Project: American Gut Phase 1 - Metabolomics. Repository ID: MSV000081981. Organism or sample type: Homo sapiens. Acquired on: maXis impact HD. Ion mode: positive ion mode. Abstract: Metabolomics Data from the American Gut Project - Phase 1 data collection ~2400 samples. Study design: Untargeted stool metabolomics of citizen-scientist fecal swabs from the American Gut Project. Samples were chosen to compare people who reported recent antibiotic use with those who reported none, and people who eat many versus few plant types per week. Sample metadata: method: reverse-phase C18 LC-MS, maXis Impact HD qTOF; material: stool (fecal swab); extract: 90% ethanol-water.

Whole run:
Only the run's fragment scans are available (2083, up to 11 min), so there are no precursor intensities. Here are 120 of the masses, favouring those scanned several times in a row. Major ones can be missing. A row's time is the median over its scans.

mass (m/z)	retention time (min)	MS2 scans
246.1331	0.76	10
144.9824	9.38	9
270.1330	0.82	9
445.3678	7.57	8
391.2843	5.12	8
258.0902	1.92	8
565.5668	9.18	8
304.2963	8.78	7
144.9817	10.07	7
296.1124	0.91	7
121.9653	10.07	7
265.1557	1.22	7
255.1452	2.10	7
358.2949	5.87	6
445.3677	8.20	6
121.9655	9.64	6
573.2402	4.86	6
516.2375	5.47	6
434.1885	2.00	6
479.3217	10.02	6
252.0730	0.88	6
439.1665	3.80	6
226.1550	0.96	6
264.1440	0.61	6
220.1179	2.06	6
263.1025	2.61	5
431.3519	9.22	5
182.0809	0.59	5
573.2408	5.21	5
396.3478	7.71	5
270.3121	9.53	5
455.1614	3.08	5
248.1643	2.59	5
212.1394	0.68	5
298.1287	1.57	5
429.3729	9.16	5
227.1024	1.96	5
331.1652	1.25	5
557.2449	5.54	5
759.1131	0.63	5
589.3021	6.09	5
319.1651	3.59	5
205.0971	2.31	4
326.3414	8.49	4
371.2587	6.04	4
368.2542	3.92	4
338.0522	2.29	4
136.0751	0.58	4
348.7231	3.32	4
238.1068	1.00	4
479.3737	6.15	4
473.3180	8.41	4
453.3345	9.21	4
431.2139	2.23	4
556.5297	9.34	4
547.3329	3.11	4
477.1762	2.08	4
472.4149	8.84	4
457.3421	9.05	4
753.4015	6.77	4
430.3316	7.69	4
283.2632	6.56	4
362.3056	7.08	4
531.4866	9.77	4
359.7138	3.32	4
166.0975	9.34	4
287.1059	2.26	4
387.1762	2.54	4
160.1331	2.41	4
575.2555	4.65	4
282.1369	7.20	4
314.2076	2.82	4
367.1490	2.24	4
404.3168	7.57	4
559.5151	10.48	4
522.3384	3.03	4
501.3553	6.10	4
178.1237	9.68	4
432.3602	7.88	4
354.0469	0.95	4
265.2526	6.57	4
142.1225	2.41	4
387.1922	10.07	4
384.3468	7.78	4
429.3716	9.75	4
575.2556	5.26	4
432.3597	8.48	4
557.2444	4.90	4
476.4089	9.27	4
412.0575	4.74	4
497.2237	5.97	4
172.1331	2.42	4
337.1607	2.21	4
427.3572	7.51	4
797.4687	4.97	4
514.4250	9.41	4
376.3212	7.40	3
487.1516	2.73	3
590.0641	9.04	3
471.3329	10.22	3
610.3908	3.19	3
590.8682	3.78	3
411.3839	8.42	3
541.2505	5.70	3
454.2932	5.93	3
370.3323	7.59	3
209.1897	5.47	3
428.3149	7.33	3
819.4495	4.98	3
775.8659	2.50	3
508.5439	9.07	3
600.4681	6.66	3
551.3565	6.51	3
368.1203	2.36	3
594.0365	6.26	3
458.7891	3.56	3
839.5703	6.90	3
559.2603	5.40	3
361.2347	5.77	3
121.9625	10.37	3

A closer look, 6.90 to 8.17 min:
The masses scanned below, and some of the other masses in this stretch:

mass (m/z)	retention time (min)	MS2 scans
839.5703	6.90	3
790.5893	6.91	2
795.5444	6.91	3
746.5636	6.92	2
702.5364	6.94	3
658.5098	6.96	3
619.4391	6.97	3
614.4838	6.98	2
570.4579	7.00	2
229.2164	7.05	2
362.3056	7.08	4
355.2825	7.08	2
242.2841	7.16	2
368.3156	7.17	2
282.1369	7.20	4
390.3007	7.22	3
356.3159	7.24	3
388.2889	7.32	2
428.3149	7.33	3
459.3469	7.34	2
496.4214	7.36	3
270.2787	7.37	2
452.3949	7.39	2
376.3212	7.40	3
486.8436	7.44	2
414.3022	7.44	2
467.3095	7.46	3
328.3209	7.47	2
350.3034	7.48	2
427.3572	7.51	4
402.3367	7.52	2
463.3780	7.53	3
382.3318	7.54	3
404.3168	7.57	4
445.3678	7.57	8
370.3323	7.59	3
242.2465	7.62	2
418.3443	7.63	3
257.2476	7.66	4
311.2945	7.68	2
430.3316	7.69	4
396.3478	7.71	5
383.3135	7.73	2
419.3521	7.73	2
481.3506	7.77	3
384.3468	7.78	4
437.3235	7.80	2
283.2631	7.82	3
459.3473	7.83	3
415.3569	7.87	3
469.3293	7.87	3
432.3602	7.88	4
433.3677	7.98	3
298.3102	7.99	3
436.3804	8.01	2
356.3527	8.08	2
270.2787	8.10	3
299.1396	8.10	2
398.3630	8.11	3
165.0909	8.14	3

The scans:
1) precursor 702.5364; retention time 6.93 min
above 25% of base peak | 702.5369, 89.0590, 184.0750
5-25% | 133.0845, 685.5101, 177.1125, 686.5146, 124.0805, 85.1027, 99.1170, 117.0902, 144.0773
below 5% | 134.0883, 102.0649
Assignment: Mass differences fit NH3 to 685.5101. Fragments with one fitting formula: 99.1170 C7H15+, 89.0590 C4H9O2+. Possible markers: 89.0590 (polyethylene glycol unit).

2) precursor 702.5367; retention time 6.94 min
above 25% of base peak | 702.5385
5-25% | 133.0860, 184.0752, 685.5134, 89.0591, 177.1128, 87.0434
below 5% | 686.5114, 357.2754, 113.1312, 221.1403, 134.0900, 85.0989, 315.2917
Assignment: Fragments with one fitting formula: 89.0591 C4H9O2+, 87.0434 C4H7O2+. Possible markers: 89.0591 (polyethylene glycol unit).

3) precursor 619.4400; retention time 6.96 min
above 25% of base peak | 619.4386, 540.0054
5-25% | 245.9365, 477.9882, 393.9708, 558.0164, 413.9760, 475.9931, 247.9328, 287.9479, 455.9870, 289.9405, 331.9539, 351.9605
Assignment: Ion formula probably C31H64NaO10+. This ion alone may not settle the call. Some main peaks are unassigned, so the spectrum may be mixed.

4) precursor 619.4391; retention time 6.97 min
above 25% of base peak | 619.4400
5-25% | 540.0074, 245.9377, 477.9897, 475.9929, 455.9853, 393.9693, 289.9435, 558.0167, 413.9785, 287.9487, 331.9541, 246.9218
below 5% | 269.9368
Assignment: Ion formula probably C31H64NaO10+. This ion alone may not settle the call.

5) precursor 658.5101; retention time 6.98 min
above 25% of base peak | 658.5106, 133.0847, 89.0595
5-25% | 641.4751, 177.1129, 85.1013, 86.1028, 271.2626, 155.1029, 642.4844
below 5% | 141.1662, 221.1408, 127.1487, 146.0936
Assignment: Ion C33H72NO11+, likely [M+NH4]+ of C33H68O11; structure open. (p = 0.74).
Possible structures for C33H68O11 [M+NH4]+ (probability): C13-Alcohol-10-ethoxylate, CCCCCCCCCCCCCOCCOCCOCCOCCOCCOCCOCCOCCOCCOCCO: 0.15; other: 0.85
Fragment ions: m/z 658.5106 precursor; m/z 271.2626 C17H35O2+; m/z 221.1408 C13H19NO2+•; m/z 127.1487 C9H19+; m/z 89.0595 C4H9O2+; m/z 85.1013 C6H13+

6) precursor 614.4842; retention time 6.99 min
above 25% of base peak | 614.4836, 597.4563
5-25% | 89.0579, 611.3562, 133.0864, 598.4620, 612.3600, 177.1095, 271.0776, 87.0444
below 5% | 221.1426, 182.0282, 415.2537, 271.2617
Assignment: Ion formula probably C31H68NO10+.

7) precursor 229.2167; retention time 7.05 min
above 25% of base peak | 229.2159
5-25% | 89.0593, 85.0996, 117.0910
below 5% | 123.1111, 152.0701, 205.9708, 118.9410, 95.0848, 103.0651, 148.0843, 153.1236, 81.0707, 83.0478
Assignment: Ion C14H29O2+, likely [M+H]+ of C14H28O2; structure open.

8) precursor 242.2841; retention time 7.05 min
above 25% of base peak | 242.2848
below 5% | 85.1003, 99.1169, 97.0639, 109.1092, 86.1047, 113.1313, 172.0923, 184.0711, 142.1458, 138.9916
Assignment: Fragments with one fitting formula: 99.1169 C7H15+, 85.1003 C6H13+.

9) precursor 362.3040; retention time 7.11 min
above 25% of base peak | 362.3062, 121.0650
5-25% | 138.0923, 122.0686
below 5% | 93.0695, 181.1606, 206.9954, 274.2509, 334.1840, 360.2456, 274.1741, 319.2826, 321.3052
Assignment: The ion is C23H40NO2+. A better scan would help confirm this. (p = 0.97).
Fragment ions: m/z 362.3062 precursor; m/z 121.0650 C8H9O+; m/z 93.0695 C7H9+

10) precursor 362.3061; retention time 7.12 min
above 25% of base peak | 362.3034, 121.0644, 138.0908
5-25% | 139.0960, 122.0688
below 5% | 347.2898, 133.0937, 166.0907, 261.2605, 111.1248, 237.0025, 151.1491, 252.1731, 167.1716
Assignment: Ion formula probably C23H40NO2+. (p = 0.81).
Fragment ions: m/z 362.3034 precursor; m/z 138.0908 C8H12NO+; m/z 121.0644 C8H9O+

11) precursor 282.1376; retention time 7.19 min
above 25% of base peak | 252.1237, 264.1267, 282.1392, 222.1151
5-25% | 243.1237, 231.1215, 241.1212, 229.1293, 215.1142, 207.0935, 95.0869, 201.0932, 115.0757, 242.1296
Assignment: Mass differences fit H2O to 264.1267, C2H4O2 to 222.1151. Fragments with one fitting formula: 115.0757 C6H11O2+.

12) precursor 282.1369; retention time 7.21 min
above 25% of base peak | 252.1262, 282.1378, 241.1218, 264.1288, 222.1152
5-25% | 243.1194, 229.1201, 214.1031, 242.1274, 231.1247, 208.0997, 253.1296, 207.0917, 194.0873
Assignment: Mass differences fit CH2O to 252.1262, C2H4O2 to 222.1152.

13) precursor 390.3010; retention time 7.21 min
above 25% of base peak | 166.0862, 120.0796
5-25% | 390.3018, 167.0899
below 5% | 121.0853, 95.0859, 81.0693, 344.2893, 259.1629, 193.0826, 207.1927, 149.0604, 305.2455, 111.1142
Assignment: Ion C24H40NO3+, likely [M+H]+ of C24H39NO3; structure open. A better scan would help confirm this. (p = 0.78).
Possible structures for C24H39NO3 [M+H]+ (probability): Phe-C15:0, CCCCCCCCCCCCCCC(=O)NC(Cc1ccccc1)C(=O)O: 0.15; other: 0.85
Fragment ions: m/z 390.3018 precursor; m/z 166.0862 C9H12NO2+; m/z 120.0796 C8H10N+

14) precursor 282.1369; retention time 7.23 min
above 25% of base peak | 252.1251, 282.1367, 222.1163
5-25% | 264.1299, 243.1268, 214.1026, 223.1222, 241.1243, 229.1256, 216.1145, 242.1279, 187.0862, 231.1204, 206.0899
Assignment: Mass differences fit CH2O to 252.1251, C2H4O2 to 222.1163. Tentative formulas, best first: C11H24NO5S+ 0.26.

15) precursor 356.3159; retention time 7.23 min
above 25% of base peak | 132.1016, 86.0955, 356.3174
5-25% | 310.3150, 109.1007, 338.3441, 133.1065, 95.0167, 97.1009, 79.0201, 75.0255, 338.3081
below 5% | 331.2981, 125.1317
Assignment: Ion C21H42NO3+, likely [M+H]+ of C21H41NO3; structure open. A better scan would help confirm this. (p = 0.72).
Possible structures for C21H41NO3 [M+H]+ (probability): 3-methyl-2-(pentadecanoylamino)pentanoic acid, CCCCCCCCCCCCCCC(=O)NC(C(=O)O)C(C)CC: 0.18; 4-methyl-2-(pentadecanoylamino)pentanoic acid, CCCCCCCCCCCCCCC(=O)NC(CC(C)C)C(=O)O (in silico): 0.03; other: 0.79
Fragment ions: m/z 356.3174 precursor; m/z 132.1016 C6H14NO2+; m/z 125.1317 C9H17+; m/z 109.1007 C8H13+; m/z 97.1009 C7H13+; m/z 86.0955 C5H12N+

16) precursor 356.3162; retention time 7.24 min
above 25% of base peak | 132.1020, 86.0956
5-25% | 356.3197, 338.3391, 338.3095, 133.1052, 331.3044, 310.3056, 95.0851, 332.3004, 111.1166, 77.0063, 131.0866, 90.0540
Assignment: The ion is C21H42NO3+. (p = 0.98). Likely class: Carboxylic acids and derivatives. A better scan would help confirm this.
Possible structures for C21H41NO3 [M+H]+ (probability): 3-methyl-2-(pentadecanoylamino)pentanoic acid, CCCCCCCCCCCCCCC(=O)NC(C(=O)O)C(C)CC: 0.18; 4-methyl-2-(pentadecanoylamino)pentanoic acid, CCCCCCCCCCCCCCC(=O)NC(CC(C)C)C(=O)O (in silico): 0.03; other: 0.79
Fragment ions: m/z 132.1020 C6H14NO2+; m/z 111.1166 C8H15+; m/z 95.0851 C7H11+; m/z 90.0540 C3H8NO2+; m/z 86.0956 C5H12N+

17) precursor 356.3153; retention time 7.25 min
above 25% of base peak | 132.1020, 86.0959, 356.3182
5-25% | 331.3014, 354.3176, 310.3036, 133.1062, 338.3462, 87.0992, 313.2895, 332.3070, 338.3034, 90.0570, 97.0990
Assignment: Ion C21H42NO3+, likely [M+H]+ of C21H41NO3; structure open. (p = 0.92). Likely class: Carboxylic acids and derivatives.
Possible structures for C21H41NO3 [M+H]+ (probability): 3-methyl-2-(pentadecanoylamino)pentanoic acid, CCCCCCCCCCCCCCC(=O)NC(C(=O)O)C(C)CC: 0.07; 4-methyl-2-(pentadecanoylamino)pentanoic acid, CCCCCCCCCCCCCCC(=O)NC(CC(C)C)C(=O)O (in silico): 0.03; other: 0.90
Fragment ions: m/z 356.3182 precursor; m/z 338.3034 C21H40NO2+ loss of H2O; m/z 132.1020 C6H14NO2+; m/z 86.0959 C5H12N+

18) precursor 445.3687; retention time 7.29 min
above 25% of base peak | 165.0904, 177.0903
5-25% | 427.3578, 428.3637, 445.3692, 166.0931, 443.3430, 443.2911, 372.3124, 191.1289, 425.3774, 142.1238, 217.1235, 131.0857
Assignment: Ion formula probably C29H49O3+. (p = 0.57). Likely class: Prenol lipids.
Fragment ions: m/z 445.3692 precursor; m/z 428.3637 C29H48O2+•; m/z 427.3578 C29H47O2+ loss of H2O; m/z 177.0903 C11H13O2+; m/z 165.0904 C10H13O2+; m/z 131.0857 C10H11+

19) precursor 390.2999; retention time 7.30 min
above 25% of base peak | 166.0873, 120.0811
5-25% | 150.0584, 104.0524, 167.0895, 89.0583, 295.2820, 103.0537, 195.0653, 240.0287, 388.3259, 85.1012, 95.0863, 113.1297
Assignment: The ion is C24H40NO3+. A better scan would help confirm this.

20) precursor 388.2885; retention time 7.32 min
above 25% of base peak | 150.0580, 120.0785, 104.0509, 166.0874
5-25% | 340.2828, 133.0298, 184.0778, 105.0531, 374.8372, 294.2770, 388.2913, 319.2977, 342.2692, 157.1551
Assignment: [M+H]+ of C21H41NO3S; a weak lead is Met-C16:0, CCCCCCCCCCCCCCCC(=O)NC(CCSC)C(=O)O or something close to it. (p = 0.64). Likely class: Carboxylic acids and derivatives.
Possible structures for C21H41NO3S [M+H]+ (probability): Met-C16:0, CCCCCCCCCCCCCCCC(=O)NC(CCSC)C(=O)O: 0.14; other: 0.86
Fragment ions: m/z 388.2913 precursor; m/z 340.2828 C20H38NO3+ loss of CH4S; m/z 184.0778 C9H14NOS+; m/z 150.0580 C5H12NO2S+

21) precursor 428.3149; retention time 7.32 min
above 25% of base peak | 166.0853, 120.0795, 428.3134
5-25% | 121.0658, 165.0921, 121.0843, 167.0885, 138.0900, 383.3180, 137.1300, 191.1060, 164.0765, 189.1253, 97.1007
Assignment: Probably FA 18:2 amide of phenylalanine, C27H41NO3, as [M+H]+. (p = 0.74).
Fragment ions: m/z 428.3134 precursor; m/z 191.1060 C12H15O2+; m/z 166.0853 C9H12NO2+; m/z 138.0900 C8H12NO+; m/z 120.0795 C8H10N+; m/z 97.1007 C7H13+

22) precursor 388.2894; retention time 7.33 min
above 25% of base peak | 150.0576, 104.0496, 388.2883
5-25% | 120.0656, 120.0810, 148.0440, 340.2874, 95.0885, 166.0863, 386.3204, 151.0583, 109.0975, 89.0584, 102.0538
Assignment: [M+H]+ of C21H41NO3S; a weak lead is Met-C16:0, CCCCCCCCCCCCCCCC(=O)NC(CCSC)C(=O)O or something close to it. (p = 0.59). Likely class: Carboxylic acids and derivatives. A better scan would help confirm this.
Possible structures for C21H41NO3S [M+H]+ (probability): Met-C16:0, CCCCCCCCCCCCCCCC(=O)NC(CCSC)C(=O)O: 0.12; other: 0.88
Fragment ions: m/z 388.2883 precursor; m/z 166.0863 C9H12NO2+; m/z 150.0576 C5H12NO2S+; m/z 120.0810 C8H10N+; m/z 120.0656 C4H10NO3+; m/z 104.0496 C7H6N+; m/z 102.0538 C4H8NO2+

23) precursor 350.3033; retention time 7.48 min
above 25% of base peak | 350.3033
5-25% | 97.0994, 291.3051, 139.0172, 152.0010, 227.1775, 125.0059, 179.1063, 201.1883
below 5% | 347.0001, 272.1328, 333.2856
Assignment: The ion is C20H41NNaO2+. This ion alone may not settle the call.

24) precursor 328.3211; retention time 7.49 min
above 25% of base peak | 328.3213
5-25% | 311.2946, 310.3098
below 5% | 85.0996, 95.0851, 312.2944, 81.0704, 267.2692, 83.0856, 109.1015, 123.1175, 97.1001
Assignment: [M+H]+ of C20H41NO2; probably NAE 18:0, CCCCCCCCCCCCCCCCCC(=O)NCCO or a near isomer. (p = 0.82). Likely class: Organonitrogen compounds.
Fragment ions: m/z 328.3213 precursor; m/z 311.2946 C20H39O2+ loss of NH3; m/z 310.3098 C20H40NO+ loss of H2O; m/z 123.1175 C9H15+; m/z 109.1015 C8H13+; m/z 97.1001 C7H13+; m/z 95.0851 C7H11+; m/z 83.0856 C6H11+; m/z 81.0704 C6H9+

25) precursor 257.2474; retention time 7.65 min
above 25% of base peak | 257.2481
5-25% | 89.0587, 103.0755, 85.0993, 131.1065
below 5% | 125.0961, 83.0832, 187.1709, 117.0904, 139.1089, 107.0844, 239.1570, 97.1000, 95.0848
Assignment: The ion is C16H33O2+. (p = 1.00). Likely class: Fatty Acyls.
Possible structures for C16H32O2 [M+H]+ (probability): Methyl pentadecanoate, CCCCCCCCCCCCCCC(=O)OC: 0.46; Ethyl myristate, CCCCCCCCCCCCCC(=O)OCC: 0.03; other: 0.51
Fragment ions: m/z 257.2481 precursor; m/z 131.1065 C7H15O2+ loss of C9H18; m/z 125.0961 C8H13O+; m/z 117.0904 C6H13O2+ loss of C10H20; m/z 107.0844 C8H11+; m/z 103.0755 C5H11O2+ loss of C11H22; m/z 97.1000 C7H13+ loss of C9H20O2; m/z 95.0848 C7H11+

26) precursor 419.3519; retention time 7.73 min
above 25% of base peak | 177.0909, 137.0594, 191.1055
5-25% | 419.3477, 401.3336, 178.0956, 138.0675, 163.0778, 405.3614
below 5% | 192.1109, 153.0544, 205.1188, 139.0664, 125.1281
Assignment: Ion C27H47O3+, likely [M+H]+ of C27H46O3; structure open. (p = 0.94). Likely class: Prenol lipids.
Possible structures for C27H46O3 [M+H]+ (probability): Cc1cc(O)cc2c1OC(C)(CCCC(C)CCCC(C)CCCC(C)CO)CC2: 0.49; other: 0.51
Fragment ions: m/z 419.3477 precursor; m/z 191.1055 C12H15O2+; m/z 177.0909 C11H13O2+; m/z 137.0594 C8H9O2+

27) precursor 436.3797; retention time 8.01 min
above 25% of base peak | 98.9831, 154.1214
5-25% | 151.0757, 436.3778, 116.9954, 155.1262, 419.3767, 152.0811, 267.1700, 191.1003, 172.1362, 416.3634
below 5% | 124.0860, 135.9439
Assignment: The ion is C27H50NO3+. A better scan would help confirm this. Some main peaks are unassigned, so the spectrum may be mixed.

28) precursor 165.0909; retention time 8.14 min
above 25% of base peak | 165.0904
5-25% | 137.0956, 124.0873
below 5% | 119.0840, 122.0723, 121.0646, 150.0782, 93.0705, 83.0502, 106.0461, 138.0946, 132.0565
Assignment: Ion C10H13O2+, likely [M+H]+ of C10H12O2; structure open. (p = 0.91).
Fragment ions: m/z 165.0904 precursor; m/z 137.0956 C9H13O+ loss of CO; m/z 122.0723 C8H10O+•; m/z 121.0646 C8H9O+ loss of C2H4O; m/z 93.0705 C7H9+ loss of C3H4O2

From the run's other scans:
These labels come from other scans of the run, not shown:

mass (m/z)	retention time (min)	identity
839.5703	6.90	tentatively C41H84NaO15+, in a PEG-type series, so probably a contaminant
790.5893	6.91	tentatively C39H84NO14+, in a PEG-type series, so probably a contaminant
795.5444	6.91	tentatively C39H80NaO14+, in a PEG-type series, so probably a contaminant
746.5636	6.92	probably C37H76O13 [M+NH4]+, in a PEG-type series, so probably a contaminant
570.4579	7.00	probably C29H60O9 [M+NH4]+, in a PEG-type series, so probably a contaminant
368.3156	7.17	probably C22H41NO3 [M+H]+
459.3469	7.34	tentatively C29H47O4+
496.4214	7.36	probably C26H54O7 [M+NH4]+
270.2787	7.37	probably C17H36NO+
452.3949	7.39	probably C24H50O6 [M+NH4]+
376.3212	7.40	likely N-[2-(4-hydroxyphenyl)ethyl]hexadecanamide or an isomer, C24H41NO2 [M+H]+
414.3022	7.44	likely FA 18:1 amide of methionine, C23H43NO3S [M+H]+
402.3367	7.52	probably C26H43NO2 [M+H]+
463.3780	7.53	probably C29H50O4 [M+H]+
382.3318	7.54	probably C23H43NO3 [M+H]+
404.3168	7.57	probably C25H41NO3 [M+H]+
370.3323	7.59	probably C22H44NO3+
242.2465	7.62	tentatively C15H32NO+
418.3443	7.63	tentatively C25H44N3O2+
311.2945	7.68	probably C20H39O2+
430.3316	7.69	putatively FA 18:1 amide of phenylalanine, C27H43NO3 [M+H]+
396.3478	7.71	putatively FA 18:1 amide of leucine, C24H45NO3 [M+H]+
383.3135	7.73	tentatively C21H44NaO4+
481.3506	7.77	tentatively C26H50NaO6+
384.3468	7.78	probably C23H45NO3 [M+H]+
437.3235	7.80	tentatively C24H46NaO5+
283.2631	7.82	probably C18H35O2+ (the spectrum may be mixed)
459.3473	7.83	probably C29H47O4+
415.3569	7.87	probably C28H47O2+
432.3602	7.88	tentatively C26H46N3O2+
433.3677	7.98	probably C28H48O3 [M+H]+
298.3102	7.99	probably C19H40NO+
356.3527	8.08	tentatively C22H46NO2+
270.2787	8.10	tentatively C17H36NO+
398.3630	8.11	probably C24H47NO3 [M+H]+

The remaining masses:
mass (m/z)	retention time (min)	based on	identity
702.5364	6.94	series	probably a PEG-type polymer or detergent, in a series with steps of C2H4O
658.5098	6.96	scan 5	probably C33H68O11 [M+NH4]+, in a PEG-type series, so probably a contaminant
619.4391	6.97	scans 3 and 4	tentatively C31H64NaO10+ (the spectrum may be mixed)
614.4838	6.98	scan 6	tentatively C31H68NO10+, in a PEG-type series, so probably a contaminant
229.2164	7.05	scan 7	probably C14H28O2 [M+H]+
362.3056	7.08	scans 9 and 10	probably C23H40NO2+
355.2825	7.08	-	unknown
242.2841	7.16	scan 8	unknown
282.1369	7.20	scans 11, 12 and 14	unknown
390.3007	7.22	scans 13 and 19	probably C24H39NO3 [M+H]+
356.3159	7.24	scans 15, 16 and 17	probably C21H41NO3 [M+H]+
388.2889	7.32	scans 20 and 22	tentatively Met-C16:0 or an isomer, C21H41NO3S [M+H]+
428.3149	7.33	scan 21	likely FA 18:2 amide of phenylalanine, C27H41NO3 [M+H]+
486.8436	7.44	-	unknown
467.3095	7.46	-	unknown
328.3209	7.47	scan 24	likely NAE 18:0 or an isomer, C20H41NO2 [M+H]+
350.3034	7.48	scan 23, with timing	probably [M+Na]+ of the molecule that gives 328.3209 (likely NAE 18:0 or an isomer)
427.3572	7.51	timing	probably [M+H-2H2O]+ of the molecule that gives 463.3780 (C29H50O4)
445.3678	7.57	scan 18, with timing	probably [M+H-H2O]+ of the molecule that gives 463.3780 (C29H50O4)
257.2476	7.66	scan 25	C16H33O2+
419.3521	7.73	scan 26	probably C27H46O3 [M+H]+
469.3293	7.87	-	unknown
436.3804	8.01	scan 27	probably C27H50NO3+ (the spectrum may be mixed)
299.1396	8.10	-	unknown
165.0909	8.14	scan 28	probably C10H12O2 [M+H]+

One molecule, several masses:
- At 7.47 min, 2 masses probably come from one molecule, likely NAE 18:0 or an isomer (C20H41NO2): 328.3209 [M+H]+ and 350.3034 [M+Na]+.
- At 7.53 min, 3 masses probably come from one molecule, C29H50O4: 463.3780 [M+H]+, 445.3678 [M+H-H2O]+ and 427.3572 [M+H-2H2O]+.